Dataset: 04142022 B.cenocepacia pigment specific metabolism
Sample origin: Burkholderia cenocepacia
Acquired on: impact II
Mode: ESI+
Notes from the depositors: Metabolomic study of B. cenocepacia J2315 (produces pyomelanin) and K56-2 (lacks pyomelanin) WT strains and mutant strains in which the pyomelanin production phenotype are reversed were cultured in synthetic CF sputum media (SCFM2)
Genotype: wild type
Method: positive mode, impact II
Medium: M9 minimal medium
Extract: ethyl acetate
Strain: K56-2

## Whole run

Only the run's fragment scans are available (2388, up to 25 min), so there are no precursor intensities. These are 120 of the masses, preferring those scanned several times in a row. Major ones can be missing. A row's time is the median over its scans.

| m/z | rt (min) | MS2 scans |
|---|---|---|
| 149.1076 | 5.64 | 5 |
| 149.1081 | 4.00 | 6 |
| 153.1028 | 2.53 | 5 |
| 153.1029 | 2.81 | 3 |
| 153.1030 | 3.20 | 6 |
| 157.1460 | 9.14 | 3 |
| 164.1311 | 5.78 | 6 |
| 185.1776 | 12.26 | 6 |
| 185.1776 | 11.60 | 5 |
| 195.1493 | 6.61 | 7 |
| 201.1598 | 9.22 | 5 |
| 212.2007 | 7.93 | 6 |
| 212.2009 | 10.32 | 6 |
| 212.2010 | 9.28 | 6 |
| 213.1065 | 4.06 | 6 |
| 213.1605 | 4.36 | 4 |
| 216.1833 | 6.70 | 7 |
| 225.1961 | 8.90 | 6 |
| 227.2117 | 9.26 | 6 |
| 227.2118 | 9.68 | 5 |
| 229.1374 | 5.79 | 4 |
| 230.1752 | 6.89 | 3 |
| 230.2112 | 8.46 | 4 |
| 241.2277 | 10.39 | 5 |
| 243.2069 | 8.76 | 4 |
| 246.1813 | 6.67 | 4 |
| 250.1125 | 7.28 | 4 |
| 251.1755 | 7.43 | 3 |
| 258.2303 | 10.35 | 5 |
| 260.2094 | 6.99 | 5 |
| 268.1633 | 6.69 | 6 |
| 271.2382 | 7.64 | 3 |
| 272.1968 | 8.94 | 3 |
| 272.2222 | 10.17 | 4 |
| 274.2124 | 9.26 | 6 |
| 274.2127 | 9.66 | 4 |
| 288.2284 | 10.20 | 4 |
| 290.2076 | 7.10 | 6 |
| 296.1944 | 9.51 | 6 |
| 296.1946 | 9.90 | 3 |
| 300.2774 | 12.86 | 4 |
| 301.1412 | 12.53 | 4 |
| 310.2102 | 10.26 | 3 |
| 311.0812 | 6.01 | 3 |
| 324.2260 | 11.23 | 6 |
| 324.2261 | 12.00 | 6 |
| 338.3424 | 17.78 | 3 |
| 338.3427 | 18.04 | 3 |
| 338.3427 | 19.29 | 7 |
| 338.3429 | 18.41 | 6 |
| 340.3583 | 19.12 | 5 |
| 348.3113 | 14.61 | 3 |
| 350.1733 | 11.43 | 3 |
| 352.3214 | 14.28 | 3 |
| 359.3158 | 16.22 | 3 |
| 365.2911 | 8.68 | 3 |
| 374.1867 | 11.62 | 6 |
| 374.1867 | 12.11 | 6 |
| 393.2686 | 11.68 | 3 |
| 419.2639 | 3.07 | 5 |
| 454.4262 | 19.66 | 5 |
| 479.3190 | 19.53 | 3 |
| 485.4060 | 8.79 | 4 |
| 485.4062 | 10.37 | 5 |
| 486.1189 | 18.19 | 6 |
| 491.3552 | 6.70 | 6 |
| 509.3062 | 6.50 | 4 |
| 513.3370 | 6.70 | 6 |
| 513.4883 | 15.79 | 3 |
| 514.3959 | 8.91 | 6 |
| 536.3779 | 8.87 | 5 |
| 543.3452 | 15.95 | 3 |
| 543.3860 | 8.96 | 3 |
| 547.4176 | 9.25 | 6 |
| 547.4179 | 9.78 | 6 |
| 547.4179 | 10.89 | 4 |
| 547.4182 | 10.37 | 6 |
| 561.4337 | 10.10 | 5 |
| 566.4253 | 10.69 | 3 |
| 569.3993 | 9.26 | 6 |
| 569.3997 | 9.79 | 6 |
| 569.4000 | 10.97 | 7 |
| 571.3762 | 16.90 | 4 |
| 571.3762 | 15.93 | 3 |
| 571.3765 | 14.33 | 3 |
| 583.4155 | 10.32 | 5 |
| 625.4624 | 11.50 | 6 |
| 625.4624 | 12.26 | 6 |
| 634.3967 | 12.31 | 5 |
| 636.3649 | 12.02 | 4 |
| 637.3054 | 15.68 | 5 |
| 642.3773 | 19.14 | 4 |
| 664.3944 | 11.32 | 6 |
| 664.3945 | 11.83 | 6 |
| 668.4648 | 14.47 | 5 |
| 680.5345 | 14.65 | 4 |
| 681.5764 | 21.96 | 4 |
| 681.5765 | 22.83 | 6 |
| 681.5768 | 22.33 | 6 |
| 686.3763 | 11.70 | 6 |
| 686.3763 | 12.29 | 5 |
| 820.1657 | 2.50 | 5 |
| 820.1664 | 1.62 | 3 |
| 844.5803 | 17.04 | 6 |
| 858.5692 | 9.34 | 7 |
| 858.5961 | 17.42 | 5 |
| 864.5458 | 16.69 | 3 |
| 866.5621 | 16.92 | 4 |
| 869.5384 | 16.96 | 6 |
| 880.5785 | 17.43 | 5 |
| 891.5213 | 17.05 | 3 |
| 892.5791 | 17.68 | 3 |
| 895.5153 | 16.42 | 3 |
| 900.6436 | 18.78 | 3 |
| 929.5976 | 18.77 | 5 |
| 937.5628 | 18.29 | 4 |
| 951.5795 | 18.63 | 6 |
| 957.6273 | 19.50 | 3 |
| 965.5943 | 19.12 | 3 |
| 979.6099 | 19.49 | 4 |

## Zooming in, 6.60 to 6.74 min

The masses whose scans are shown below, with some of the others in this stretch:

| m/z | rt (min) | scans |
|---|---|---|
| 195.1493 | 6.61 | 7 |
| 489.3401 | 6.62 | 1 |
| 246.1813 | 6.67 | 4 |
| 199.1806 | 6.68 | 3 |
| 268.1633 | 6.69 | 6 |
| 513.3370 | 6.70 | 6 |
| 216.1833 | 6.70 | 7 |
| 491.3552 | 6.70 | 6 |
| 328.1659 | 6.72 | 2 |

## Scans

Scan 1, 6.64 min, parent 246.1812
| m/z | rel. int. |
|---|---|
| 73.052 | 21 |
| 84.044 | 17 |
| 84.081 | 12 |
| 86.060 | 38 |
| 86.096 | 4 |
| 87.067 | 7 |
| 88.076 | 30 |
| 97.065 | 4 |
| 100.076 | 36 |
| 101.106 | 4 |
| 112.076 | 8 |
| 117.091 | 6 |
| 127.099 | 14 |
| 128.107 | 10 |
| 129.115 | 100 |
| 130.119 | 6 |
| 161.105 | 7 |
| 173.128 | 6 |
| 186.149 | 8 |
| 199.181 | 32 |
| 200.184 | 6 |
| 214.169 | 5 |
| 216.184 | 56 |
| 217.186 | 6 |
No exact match. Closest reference: Fragin, CCCCCCCC(=O)NCC(C(C)C)[N+]([O-])=NO ([M+H]+ 274.2125), shifted by -28.0313 (-C2H4). Formula C11H23N3O3, [M+H]+. Likely change: C2H4 fewer (chain two carbons shorter). The link is tentative.
Assigned peaks: 186.149: C10H20NO2+ (loss of CH4N2O); 173.128: C8H17N2O2+ (loss of C3H7NO); 128.107: C7H14NO+; 117.091: C6H13O2+; 100.076: C5H10NO+; 88.076: C4H10NO+; 86.096: C5H12N+; 86.060: C4H8NO+; 84.081: C5H10N+

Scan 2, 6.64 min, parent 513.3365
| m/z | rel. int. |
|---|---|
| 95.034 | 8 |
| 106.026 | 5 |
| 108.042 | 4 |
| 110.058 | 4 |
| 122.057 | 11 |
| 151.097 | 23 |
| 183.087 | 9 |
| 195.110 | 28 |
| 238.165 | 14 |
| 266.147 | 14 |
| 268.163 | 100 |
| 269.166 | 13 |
Comes out with scan 1, and together they fit one molecule, C11H23N3O3, as [M+H]+ there and [2M+Na]+ here. So this ion is probably C22H46N6NaO6+.
Assigned peaks: 266.147: C11H21N3NaO3+; 195.110: C8H16N2NaO2+; 122.057: C5H9NNaO+; 110.058: C4H9NNaO+; 108.042: C4H7NNaO+; 106.026: C4H5NNaO+; 95.034: C2H7O4+

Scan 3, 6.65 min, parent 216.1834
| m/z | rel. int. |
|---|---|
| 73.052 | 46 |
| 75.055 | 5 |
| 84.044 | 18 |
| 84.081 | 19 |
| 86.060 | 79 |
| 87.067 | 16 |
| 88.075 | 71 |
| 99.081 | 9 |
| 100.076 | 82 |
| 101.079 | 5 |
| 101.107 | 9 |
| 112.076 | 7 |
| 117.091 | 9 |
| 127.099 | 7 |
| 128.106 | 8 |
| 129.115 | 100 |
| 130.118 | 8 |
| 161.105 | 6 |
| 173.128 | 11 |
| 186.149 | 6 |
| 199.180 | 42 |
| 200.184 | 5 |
By mass alone: 101.107 C5H13N2+. Candidate ion formulas, none certain: C9H22N5O+ 0.37. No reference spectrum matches.

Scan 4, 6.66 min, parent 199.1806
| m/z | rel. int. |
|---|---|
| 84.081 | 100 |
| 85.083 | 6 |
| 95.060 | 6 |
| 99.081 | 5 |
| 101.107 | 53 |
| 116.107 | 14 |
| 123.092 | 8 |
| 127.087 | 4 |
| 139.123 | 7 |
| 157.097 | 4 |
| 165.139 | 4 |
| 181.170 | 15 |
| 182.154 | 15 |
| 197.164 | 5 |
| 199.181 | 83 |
Ion formula C11H23N2O+; adduct and structure open. (p = 0.99).
Assigned peaks: 199.181: precursor; 182.154: C11H20NO+ (loss of NH3); 181.170: C11H21N2+ (loss of H2O); 165.139: C10H17N2+; 139.123: C8H15N2+ (loss of C3H8O); 127.087: C6H11N2O+ (loss of C5H12); 116.107: C6H14NO+ (loss of C5H9N); 101.107: C5H13N2+ (loss of C6H10O); 99.081: C6H11O+; 95.060: C5H7N2+; 84.081: C5H10N+

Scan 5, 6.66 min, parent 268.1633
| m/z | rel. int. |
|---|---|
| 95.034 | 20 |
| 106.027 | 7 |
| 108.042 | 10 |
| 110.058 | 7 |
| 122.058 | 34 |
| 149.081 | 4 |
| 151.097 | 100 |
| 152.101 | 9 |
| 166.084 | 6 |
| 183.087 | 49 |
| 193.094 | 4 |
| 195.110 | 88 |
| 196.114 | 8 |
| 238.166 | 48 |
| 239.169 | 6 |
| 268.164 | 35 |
Elutes with scan 1, and together they fit one molecule, C11H23N3O3, as [M+H]+ there and [M+Na]+ here. The ion is then C11H23N3NaO3+.
Assigned peaks: 268.164: precursor; 195.110: C8H16N2NaO2+ (loss of C3H7NO); 193.094: C8H14N2NaO2+ (loss of C3H9NO); 166.084: C7H13NNaO2+; 122.058: C5H9NNaO+; 110.058: C4H9NNaO+; 108.042: C4H7NNaO+; 106.027: C4H5NNaO+

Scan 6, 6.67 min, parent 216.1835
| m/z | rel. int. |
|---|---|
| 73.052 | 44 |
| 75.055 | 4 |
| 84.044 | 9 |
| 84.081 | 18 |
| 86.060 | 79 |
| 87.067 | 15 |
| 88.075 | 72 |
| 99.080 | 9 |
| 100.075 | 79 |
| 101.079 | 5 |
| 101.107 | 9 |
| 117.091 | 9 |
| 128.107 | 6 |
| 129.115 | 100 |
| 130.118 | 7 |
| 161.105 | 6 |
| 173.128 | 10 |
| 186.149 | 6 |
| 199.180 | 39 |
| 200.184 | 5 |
By mass alone: 101.107 C5H13N2+. Candidate ion formulas, none certain: C9H22N5O+ 0.37. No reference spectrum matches.

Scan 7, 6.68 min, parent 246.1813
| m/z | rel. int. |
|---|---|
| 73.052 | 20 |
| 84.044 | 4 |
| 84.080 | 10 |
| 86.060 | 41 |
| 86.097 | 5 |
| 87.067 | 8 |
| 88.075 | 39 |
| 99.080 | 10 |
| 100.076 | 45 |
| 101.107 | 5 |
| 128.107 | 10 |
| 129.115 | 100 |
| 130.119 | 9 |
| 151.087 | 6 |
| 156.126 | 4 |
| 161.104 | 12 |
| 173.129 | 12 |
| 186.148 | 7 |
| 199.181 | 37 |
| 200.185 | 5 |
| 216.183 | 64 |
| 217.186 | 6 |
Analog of Fragin (CCCCCCCC(=O)NCC(C(C)C)[N+]([O-])=NO); mass difference -28.0313, -C2H4. Formula C11H23N3O3, [M+H]+. Suggests C2H4 fewer (chain two carbons shorter).
Assigned peaks: 186.148: C10H20NO2+ (loss of CH4N2O); 173.129: C8H17N2O2+ (loss of C3H7NO); 128.107: C7H14NO+; 101.107: C5H13N2+; 100.076: C5H10NO+; 99.080: C6H11O+; 88.075: C4H10NO+; 86.097: C5H12N+; 86.060: C4H8NO+; 84.080: C5H10N+

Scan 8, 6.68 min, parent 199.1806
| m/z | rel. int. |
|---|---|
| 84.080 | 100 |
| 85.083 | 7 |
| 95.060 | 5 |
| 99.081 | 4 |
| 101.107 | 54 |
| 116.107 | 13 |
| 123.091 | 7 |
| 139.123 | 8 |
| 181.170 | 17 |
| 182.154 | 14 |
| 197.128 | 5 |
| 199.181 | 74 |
Ion formula C11H23N2O+; adduct and structure open. (p = 0.99).
Assigned peaks: 199.181: precursor; 182.154: C11H20NO+ (loss of NH3); 181.170: C11H21N2+ (loss of H2O); 139.123: C8H15N2+ (loss of C3H8O); 116.107: C6H14NO+ (loss of C5H9N); 101.107: C5H13N2+ (loss of C6H10O); 99.081: C6H11O+; 95.060: C5H7N2+; 84.080: C5H10N+

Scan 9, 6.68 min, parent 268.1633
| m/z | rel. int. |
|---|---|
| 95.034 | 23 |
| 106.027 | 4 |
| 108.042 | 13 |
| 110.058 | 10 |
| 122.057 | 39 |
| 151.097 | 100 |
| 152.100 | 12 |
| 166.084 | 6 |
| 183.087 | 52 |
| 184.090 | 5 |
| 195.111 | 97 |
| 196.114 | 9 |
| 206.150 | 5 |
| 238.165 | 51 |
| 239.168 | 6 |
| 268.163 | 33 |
Comes out with scan 1, and the two masses fit one molecule, C11H23N3O3, as [M+H]+ there and [M+Na]+ here. So this ion is probably C11H23N3NaO3+.
Assigned peaks: 268.163: precursor; 195.111: C8H16N2NaO2+ (loss of C3H7NO); 166.084: C7H13NNaO2+; 122.057: C5H9NNaO+; 110.058: C4H9NNaO+; 108.042: C4H7NNaO+; 106.027: C4H5NNaO+

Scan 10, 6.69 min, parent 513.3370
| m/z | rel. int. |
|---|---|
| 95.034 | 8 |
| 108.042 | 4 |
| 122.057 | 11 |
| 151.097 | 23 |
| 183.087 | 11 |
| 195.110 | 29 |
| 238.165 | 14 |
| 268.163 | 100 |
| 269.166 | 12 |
Comes out with scan 1, and the two masses fit one molecule, C11H23N3O3, as [M+H]+ there and [2M+Na]+ here. The ion is then C22H46N6NaO6+.
Assigned peaks: 268.163: C11H23N3NaO3+; 195.110: C8H16N2NaO2+; 122.057: C5H9NNaO+; 108.042: C4H7NNaO+; 95.034: C2H7O4+

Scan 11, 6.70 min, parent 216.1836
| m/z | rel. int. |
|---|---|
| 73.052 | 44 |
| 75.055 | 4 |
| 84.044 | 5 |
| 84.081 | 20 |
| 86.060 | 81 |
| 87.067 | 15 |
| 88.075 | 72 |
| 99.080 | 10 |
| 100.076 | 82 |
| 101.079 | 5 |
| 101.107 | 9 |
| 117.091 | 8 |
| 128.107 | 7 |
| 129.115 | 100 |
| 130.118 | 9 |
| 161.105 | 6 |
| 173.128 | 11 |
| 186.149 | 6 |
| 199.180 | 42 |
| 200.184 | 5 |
By mass alone: 101.107 C5H13N2+. No formula scored well. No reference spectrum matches.

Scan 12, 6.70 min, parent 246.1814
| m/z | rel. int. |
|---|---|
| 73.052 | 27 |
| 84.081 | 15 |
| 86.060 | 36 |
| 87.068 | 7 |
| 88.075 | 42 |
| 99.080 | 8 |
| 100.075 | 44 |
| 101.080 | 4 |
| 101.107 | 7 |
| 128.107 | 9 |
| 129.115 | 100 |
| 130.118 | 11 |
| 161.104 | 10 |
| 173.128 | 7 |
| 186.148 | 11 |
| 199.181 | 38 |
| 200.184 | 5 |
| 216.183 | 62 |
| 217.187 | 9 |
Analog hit: Fragin | CCCCCCCC(=O)NCC(C(C)C)[N+]([O-])=NO | [M+H]+ | delta -28.0313 | -C2H4. Ion C11H24N3O3+, neutral C11H23N3O3. Likely change: C2H4 fewer (chain two carbons shorter).
Assigned peaks: 186.148: C10H20NO2+ (loss of CH4N2O); 173.128: C8H17N2O2+ (loss of C3H7NO); 128.107: C7H14NO+; 101.107: C5H13N2+; 100.075: C5H10NO+; 99.080: C6H11O+; 88.075: C4H10NO+; 86.060: C4H8NO+; 84.081: C5H10N+

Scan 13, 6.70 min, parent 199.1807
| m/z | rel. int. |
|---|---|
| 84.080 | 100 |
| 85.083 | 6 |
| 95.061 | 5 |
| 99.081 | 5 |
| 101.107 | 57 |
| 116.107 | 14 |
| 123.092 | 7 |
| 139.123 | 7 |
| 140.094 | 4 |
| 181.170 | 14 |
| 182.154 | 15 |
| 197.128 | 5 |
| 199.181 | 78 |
Ion formula C11H23N2O+; adduct and structure open. (p = 0.99).
Assigned peaks: 199.181: precursor; 182.154: C11H20NO+ (loss of NH3); 181.170: C11H21N2+ (loss of H2O); 139.123: C8H15N2+ (loss of C3H8O); 116.107: C6H14NO+ (loss of C5H9N); 101.107: C5H13N2+ (loss of C6H10O); 99.081: C6H11O+; 95.061: C5H7N2+; 84.080: C5H10N+

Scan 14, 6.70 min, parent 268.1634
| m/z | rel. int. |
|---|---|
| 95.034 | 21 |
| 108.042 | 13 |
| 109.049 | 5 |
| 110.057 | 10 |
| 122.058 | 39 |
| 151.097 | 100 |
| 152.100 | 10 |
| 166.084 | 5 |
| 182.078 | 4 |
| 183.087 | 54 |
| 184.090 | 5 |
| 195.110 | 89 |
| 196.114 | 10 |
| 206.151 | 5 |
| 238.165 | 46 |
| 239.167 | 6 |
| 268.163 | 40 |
Appears at about the same time as scan 1, and the two masses fit one molecule, C11H23N3O3, as [M+H]+ there and [M+Na]+ here. So this ion is probably C11H23N3NaO3+.
Assigned peaks: 268.163: precursor; 195.110: C8H16N2NaO2+ (loss of C3H7NO); 182.078: C7H13NNaO3+ (loss of C4H10N2); 166.084: C7H13NNaO2+; 122.058: C5H9NNaO+; 110.057: C4H9NNaO+; 108.042: C4H7NNaO+

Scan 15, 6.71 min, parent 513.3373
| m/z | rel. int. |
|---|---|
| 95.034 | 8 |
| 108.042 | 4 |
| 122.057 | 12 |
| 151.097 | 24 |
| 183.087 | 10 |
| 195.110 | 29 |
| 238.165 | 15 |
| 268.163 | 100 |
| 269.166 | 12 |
Comes out with scan 1, and the two masses fit one molecule, C11H23N3O3, as [M+H]+ there and [2M+Na]+ here. The ion is then C22H46N6NaO6+.
Assigned peaks: 195.110: C8H16N2NaO2+; 151.097: C6H15O4+; 122.057: C5H9NNaO+; 108.042: C4H7NNaO+; 95.034: C2H7O4+

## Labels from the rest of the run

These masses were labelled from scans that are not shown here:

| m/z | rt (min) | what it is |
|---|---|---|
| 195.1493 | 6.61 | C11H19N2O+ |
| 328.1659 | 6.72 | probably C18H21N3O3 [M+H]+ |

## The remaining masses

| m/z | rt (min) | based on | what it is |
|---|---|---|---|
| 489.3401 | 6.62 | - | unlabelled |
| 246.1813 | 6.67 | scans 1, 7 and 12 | probably C11H23N3O3 [M+H]+ |
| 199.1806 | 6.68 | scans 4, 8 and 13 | C11H23N2O+ |
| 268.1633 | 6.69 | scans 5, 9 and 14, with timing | probably [M+Na]+ of the molecule that gives 246.1813 (C11H23N3O3) |
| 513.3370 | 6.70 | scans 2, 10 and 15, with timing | probably [2M+Na]+ of the molecule that gives 246.1813 (C11H23N3O3) |
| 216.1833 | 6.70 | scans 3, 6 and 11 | unlabelled |
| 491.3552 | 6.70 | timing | probably [2M+H]+ of the molecule that gives 246.1813 (C11H23N3O3) |

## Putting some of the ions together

- At 6.67 min, 4 masses probably come from one molecule, C11H23N3O3: 246.1813 [M+H]+, 268.1633 [M+Na]+, 491.3552 [2M+H]+ and 513.3370 [2M+Na]+.